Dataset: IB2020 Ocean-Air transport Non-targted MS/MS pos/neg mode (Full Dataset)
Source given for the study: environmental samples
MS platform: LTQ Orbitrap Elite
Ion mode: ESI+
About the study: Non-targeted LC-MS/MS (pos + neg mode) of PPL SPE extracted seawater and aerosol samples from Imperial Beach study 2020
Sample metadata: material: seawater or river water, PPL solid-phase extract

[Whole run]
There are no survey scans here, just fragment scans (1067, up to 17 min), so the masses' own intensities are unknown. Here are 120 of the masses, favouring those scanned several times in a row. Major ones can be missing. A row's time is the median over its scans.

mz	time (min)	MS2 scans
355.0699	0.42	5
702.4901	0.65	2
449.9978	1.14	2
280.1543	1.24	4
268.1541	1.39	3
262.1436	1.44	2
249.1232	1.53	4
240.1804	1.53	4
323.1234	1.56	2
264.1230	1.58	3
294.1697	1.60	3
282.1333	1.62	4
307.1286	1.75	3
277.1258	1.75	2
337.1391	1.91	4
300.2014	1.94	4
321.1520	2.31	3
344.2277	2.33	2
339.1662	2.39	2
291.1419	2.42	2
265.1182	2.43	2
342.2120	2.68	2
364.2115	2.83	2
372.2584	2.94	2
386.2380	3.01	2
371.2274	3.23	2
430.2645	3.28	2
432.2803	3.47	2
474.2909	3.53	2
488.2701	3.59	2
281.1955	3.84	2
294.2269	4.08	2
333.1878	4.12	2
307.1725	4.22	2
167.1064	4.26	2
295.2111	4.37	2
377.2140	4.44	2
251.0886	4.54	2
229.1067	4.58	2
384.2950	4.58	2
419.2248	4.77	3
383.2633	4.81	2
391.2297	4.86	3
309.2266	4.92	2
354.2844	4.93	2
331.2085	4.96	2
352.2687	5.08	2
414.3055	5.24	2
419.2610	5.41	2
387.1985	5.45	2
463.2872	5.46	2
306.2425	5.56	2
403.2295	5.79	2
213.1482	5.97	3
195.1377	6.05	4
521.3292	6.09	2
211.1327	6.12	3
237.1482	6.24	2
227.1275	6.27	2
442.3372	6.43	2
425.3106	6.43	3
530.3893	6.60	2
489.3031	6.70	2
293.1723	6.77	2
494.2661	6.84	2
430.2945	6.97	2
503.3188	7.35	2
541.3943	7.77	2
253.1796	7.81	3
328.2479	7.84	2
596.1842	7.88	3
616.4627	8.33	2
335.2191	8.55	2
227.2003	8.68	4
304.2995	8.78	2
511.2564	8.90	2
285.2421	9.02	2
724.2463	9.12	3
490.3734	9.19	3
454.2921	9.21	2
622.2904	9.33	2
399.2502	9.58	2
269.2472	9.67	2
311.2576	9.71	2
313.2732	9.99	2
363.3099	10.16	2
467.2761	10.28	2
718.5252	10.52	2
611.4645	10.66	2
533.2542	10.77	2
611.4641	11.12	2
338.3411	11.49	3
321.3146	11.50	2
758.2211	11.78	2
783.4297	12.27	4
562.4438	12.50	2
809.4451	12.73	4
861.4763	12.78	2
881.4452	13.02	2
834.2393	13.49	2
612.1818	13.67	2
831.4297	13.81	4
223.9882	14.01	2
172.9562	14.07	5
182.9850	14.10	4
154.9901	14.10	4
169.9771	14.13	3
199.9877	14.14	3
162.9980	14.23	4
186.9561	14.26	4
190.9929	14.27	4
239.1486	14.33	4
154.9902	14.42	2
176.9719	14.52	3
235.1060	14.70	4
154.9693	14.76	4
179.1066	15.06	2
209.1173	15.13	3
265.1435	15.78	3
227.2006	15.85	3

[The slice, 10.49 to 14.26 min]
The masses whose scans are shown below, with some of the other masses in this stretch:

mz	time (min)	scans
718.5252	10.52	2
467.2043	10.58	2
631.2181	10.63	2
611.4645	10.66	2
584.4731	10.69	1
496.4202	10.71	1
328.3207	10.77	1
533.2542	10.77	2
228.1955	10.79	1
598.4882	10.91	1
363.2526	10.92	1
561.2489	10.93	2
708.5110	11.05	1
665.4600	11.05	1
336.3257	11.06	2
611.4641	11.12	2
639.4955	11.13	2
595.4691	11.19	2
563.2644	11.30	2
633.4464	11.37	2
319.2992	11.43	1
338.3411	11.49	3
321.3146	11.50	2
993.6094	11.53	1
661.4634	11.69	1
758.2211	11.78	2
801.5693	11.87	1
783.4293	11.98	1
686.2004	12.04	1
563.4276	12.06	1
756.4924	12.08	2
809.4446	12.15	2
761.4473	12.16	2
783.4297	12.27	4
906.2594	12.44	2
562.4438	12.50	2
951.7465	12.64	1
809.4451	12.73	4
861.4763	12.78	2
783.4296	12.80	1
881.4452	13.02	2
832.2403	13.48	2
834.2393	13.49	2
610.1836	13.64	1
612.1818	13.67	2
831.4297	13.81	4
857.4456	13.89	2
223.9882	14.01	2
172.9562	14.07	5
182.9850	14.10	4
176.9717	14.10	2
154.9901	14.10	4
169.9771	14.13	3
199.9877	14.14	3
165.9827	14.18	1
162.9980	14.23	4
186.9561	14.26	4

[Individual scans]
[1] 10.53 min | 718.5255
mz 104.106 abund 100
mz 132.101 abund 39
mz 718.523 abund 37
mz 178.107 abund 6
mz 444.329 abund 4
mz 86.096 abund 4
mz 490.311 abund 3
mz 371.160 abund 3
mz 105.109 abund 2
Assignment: Tentative composition C42H72NO8+.
Fragment ions:
- 718.523: precursor
- 444.329: C24H46NO6+
- 178.107: C7H16NO4+
- 132.101: C6H14NO2+
- 104.106: C5H14NO+

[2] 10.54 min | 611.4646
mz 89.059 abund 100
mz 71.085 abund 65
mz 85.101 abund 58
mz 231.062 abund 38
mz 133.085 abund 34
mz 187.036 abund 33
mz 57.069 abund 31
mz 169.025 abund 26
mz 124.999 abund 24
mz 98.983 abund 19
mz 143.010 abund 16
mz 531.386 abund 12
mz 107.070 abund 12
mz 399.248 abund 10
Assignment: Likely formula C32H67O8P ([M+H]+, ion C32H68O8P+). Estimated probability 0.83.
Chance of each structure for C32H67O8P [M+H]+:
- bis[2-(2-dodecoxyethoxy)ethyl] hydrogen phosphate, CCCCCCCCCCCCOCCOCCOP(=O)(O)OCCOCCOCCCCCCCCCCCC (28%)
- none of these (72%)
Fragment ions:
- 399.248: C18H40O7P+
- 231.062: C6H16O7P+
- 187.036: C4H12O6P+
- 169.025: C4H10O5P+
- 143.010: C2H8O5P+
- 124.999: C2H6O4P+
- 107.070: C4H11O3+
- 98.983: H4O4P+
- 85.101: C6H13+
- 71.085: C5H11+
- 57.069: C4H9+

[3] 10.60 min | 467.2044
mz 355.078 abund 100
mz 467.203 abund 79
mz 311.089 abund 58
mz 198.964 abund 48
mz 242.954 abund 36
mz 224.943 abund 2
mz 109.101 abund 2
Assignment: Formula candidates: C19H35N2O9S+, score 0.10. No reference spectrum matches.

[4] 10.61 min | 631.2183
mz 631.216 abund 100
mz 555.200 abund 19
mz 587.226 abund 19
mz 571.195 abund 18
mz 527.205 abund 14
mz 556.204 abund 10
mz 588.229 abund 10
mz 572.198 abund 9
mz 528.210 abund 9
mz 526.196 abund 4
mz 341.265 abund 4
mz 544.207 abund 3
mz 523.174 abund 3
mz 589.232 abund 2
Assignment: Likely formula C36H30N4O7 ([M+H]+, ion C36H31N4O7+). Estimated probability 0.81.
Chance of each structure for C36H30N4O7 [M+H]+:
- C=CC1=C(C(=O)OC)c2cc3[nH]c(cc4nc(c5c6[nH]c(cc1n2)c(C)c6C(=O)C5C(=O)OC)C(C=CC(=O)O)=C4C)c(C)c3C=C (22%)
- none of these (78%)
Fragment ions:
- 631.216: precursor
- 587.226: C35H31N4O5+
- 571.195: C34H27N4O5+
- 555.200: C34H27N4O4+
- 544.207: C33H28N4O4+•

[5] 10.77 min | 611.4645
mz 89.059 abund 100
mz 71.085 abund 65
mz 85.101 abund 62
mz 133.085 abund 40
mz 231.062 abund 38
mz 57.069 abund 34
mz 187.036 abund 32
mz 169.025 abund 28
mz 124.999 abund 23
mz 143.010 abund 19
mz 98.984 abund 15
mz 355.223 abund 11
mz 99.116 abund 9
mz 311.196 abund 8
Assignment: Likely formula C32H67O8P ([M+H]+, ion C32H68O8P+). Estimated probability 0.84.
Chance of each structure for C32H67O8P [M+H]+:
- bis[2-(2-dodecoxyethoxy)ethyl] hydrogen phosphate, CCCCCCCCCCCCOCCOCCOP(=O)(O)OCCOCCOCCCCCCCCCCCC (28%)
- none of these (72%)
Fragment ions:
- 355.223: C16H36O6P+
- 311.196: C14H32O5P+
- 231.062: C6H16O7P+
- 187.036: C4H12O6P+
- 169.025: C4H10O5P+
- 143.010: C2H8O5P+
- 124.999: C2H6O4P+
- 99.116: C7H15+
- 98.984: H4O4P+
- 85.101: C6H13+
- 71.085: C5H11+
- 57.069: C4H9+

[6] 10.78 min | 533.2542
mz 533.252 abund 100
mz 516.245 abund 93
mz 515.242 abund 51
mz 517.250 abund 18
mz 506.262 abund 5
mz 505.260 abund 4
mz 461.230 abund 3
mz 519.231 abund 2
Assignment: Tentative composition C33H33N4O3+.

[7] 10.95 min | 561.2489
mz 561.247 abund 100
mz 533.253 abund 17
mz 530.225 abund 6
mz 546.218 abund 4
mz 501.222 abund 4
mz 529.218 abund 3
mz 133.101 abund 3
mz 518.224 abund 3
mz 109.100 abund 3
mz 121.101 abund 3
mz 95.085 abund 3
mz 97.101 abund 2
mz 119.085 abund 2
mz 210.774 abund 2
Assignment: Tentative composition C34H33N4O4+. This scan alone may not settle the call. Estimated probability 0.69.
Fragment ions:
- 561.247: precursor
- 533.253: C33H33N4O3+
- 133.101: C10H13+
- 121.101: C9H13+
- 119.085: C9H11+
- 109.100: C8H13+
- 97.101: C7H13+
- 95.085: C7H11+

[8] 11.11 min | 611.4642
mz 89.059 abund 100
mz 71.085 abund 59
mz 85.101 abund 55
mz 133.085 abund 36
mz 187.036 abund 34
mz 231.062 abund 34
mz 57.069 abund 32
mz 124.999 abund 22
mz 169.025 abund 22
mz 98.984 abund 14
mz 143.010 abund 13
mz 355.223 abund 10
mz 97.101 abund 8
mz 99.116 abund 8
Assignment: Likely formula C32H67O8P ([M+H]+, ion C32H68O8P+). Estimated probability 0.84.
Chance of each structure for C32H67O8P [M+H]+:
- bis[2-(2-dodecoxyethoxy)ethyl] hydrogen phosphate, CCCCCCCCCCCCOCCOCCOP(=O)(O)OCCOCCOCCCCCCCCCCCC (28%)
- none of these (72%)
Fragment ions:
- 355.223: C16H36O6P+
- 231.062: C6H16O7P+
- 187.036: C4H12O6P+
- 169.025: C4H10O5P+
- 143.010: C2H8O5P+
- 124.999: C2H6O4P+
- 99.116: C7H15+
- 98.984: H4O4P+
- 97.101: C7H13+
- 85.101: C6H13+
- 71.085: C5H11+
- 57.069: C4H9+

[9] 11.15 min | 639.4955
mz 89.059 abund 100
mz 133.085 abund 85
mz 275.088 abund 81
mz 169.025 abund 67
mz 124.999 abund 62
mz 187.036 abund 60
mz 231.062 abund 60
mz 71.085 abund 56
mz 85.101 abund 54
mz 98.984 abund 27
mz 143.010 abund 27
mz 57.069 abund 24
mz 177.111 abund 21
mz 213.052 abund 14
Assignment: Likely formula C34H71O8P ([M+H]+, ion C34H72O8P+). Estimated probability 0.79. Likely class: Organic phosphoric acids and derivatives.
Fragment ions:
- 275.088: C8H20O8P+
- 231.062: C6H16O7P+
- 213.052: C6H14O6P+
- 187.036: C4H12O6P+
- 169.025: C4H10O5P+
- 143.010: C2H8O5P+
- 124.999: C2H6O4P+
- 98.984: H4O4P+
- 85.101: C6H13+
- 71.085: C5H11+
- 57.069: C4H9+

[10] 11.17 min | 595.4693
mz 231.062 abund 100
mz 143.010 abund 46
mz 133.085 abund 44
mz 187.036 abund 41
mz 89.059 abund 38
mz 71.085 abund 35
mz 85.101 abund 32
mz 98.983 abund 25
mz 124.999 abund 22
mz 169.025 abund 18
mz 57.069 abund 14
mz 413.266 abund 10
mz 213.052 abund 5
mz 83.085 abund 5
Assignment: Small ions: 133.085 C6H13O3+, 89.059 C4H9O2+, 85.101 C6H13+, 71.085 C5H11+, 57.069 C4H9+. Commonly read as 133.085 (polyethylene glycol unit), 89.059 (polyethylene glycol unit), though other structures fit. Formula candidates: C32H68O7P+, score 0.41. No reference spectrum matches.

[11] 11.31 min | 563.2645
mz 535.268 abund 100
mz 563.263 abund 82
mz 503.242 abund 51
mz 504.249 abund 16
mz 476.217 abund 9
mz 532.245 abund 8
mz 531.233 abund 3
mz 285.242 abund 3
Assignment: Neutral losses: CO to 535.268, C2H4O2 to 503.242. Formula candidates: C34H35N4O4+, score 0.16. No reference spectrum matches.

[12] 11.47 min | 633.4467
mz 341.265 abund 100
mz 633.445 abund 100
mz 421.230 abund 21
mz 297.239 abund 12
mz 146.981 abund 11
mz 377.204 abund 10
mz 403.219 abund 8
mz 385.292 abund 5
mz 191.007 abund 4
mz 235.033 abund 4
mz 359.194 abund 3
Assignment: Formula candidates: C32H67NaO8P+, score 0.11. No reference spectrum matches.

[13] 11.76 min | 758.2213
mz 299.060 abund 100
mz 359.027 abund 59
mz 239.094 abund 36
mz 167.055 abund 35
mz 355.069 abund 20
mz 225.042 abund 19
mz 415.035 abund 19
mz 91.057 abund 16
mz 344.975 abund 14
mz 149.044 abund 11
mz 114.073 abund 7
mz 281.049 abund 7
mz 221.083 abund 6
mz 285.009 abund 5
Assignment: Likely siloxane background ion. Estimated probability 0.95.

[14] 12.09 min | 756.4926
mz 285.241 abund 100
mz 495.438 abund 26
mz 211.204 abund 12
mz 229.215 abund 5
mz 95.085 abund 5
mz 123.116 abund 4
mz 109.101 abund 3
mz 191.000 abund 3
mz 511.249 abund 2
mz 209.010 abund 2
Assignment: Fragments are those of a sulfoquinovosyldiacylglycerol. Mass fits SQDG 14:0_14:0, C37H70O12S, as [M+NH4]+. The spectrum gives chain length, not branching or attachment site.
Fragment ions:
- 495.438: C31H59O4+
- 285.241: C17H33O3+
- 229.215: C14H29O2+
- 211.204: C14H27O+
- 95.085: C7H11+

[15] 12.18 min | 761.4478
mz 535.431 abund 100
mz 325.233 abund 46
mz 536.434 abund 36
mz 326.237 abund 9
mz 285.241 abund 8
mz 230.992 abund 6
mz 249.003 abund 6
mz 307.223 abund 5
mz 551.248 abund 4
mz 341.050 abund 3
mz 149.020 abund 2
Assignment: Appears at about the same time as scan 14, and together they fit one molecule, C37H70O12S, as [M+NH4]+ there and [M+Na]+ here. Tentatively the lipid SQDG 28:0 (C37H70O12S, [M+Na]+). Estimated probability 0.69.
Fragment ions:
- 535.431: C31H60NaO5+
- 325.233: C17H34NaO4+
- 307.223: C17H32NaO3+
- 285.241: C17H33O3+
- 249.003: C6H10NaO7S+
- 230.992: C6H8NaO6S+

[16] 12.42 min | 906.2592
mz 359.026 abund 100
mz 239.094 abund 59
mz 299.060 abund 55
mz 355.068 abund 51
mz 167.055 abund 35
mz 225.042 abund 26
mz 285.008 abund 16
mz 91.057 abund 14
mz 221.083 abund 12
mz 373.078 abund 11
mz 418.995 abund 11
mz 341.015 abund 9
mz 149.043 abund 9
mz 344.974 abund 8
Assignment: Likely siloxane background ion. Estimated probability 0.95.

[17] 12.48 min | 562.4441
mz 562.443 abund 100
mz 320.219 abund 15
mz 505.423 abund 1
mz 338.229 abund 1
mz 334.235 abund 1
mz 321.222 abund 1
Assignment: Likely formula C32H61NO5 ([M+Na]+, ion C32H61NNaO5+). Estimated probability 0.99. Likely class: Carboxylic acids and derivatives.
Fragment ions:
- 562.443: precursor
- 505.423: C32H57O4+
- 338.229: C17H33NNaO4+
- 320.219: C17H31NNaO3+

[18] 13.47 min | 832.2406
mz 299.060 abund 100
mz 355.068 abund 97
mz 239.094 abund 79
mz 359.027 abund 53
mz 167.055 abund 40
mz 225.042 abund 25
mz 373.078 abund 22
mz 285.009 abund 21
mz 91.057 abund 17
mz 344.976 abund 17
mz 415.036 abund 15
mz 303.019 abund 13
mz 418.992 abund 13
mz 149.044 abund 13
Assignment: Likely siloxane background ion. Estimated probability 0.95.

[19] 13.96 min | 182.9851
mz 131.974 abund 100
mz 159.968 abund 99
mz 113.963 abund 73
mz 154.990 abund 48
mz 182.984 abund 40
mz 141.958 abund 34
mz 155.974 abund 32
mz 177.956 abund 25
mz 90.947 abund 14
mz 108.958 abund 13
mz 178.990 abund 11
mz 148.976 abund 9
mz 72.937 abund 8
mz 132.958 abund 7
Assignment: Likely inorganic or metal-containing ion. Estimated probability 0.80.

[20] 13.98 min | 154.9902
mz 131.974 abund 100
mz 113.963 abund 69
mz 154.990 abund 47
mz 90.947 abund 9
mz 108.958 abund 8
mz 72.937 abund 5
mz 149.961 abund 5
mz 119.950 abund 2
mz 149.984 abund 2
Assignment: Likely inorganic or metal-containing ion. Estimated probability 0.80.

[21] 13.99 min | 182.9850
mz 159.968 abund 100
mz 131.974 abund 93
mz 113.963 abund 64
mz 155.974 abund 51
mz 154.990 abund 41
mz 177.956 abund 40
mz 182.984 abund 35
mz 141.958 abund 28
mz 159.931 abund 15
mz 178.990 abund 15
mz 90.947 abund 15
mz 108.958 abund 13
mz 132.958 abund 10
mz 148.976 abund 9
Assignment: Likely inorganic or metal-containing ion. Estimated probability 0.80.

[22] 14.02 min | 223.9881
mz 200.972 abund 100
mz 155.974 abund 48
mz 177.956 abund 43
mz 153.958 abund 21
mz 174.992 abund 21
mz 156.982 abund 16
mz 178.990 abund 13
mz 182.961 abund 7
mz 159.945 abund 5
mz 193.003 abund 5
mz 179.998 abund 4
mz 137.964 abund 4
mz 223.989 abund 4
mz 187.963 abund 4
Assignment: Likely inorganic or metal-containing ion. Estimated probability 0.80.

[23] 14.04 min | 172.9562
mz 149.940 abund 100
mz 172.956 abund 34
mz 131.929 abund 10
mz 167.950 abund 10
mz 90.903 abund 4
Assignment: Likely inorganic or metal-containing ion. Estimated probability 0.80.

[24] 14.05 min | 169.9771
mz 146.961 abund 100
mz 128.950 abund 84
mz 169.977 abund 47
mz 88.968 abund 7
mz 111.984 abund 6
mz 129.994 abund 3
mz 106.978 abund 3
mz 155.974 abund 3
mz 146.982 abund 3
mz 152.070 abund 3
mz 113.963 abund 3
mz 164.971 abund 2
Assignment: Likely inorganic or metal-containing ion. Estimated probability 0.80.

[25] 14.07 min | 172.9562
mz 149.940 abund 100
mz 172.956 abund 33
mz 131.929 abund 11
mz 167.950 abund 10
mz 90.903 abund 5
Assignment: Likely inorganic or metal-containing ion. Estimated probability 0.80.

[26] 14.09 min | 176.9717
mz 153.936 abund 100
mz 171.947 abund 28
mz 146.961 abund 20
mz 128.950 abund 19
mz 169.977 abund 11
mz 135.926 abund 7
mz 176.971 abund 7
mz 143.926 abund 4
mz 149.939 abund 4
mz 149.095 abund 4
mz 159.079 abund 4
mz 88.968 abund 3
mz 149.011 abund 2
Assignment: Likely inorganic or metal-containing ion. Estimated probability 0.80.

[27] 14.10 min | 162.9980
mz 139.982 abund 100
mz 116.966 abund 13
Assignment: Likely inorganic or metal-containing ion. Estimated probability 0.80.

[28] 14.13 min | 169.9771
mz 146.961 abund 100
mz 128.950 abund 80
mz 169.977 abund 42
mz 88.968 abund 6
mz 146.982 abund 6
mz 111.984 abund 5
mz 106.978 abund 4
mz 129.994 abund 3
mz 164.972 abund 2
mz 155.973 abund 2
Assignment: Likely inorganic or metal-containing ion. Estimated probability 0.80.

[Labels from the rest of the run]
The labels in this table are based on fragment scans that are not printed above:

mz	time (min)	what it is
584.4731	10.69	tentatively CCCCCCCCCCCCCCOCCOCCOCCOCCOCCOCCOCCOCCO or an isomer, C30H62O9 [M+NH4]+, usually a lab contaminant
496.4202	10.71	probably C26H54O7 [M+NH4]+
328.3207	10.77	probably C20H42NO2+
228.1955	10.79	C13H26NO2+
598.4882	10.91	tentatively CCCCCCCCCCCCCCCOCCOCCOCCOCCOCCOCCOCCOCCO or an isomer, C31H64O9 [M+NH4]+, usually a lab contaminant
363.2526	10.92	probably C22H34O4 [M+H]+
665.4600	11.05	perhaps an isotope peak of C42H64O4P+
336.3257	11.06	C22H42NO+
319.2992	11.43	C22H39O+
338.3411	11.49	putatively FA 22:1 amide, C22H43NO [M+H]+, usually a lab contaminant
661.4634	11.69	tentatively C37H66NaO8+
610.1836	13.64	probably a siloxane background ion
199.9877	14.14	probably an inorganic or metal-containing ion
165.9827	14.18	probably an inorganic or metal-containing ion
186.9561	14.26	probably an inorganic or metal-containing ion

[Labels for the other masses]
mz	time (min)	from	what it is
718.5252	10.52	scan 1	tentatively C42H72NO8+
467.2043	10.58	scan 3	unlabelled
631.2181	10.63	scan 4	probably C36H30N4O7 [M+H]+
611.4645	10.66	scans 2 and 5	probably C32H67O8P [M+H]+
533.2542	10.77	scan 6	tentatively C33H33N4O3+
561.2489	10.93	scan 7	tentatively C34H33N4O4+
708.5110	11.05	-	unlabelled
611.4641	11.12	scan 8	probably C32H67O8P [M+H]+
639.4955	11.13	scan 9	probably C34H71O8P [M+H]+
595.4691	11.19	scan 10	unlabelled
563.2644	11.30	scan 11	unlabelled
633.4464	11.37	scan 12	unlabelled
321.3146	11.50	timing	probably [M+H-NH3]+ of the molecule that gives 338.3411 (putatively FA 22:1 amide), usually a lab contaminant
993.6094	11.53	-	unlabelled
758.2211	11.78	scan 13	probably a siloxane background ion
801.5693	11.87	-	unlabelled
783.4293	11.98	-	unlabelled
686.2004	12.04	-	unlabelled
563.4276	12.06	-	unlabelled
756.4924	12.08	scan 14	SQDG 14:0_14:0, C37H70O12S [M+NH4]+
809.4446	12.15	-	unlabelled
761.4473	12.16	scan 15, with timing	probably [M+Na]+ of the molecule that gives 756.4924 (SQDG 14:0_14:0)
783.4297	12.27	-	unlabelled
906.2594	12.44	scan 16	probably a siloxane background ion
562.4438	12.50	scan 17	probably C32H61NO5 [M+Na]+
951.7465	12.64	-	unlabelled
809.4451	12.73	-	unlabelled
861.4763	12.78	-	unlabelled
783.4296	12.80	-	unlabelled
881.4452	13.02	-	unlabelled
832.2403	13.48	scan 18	probably a siloxane background ion
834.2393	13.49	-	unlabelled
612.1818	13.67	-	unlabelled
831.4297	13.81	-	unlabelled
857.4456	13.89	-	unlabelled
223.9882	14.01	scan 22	probably an inorganic or metal-containing ion
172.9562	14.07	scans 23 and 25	probably an inorganic or metal-containing ion
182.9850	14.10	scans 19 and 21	probably an inorganic or metal-containing ion
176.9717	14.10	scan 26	probably an inorganic or metal-containing ion
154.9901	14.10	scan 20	probably an inorganic or metal-containing ion
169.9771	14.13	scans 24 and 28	probably an inorganic or metal-containing ion
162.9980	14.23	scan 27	probably an inorganic or metal-containing ion

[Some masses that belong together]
- At 11.49 min, 2 masses probably come from one molecule, putatively FA 22:1 amide (C22H43NO), usually a lab contaminant: 338.3411 [M+H]+ and 321.3146 [M+H-NH3]+.
- At 12.08 min, 2 masses probably come from one molecule, SQDG 14:0_14:0 (C37H70O12S): 756.4924 [M+NH4]+ and 761.4473 [M+Na]+.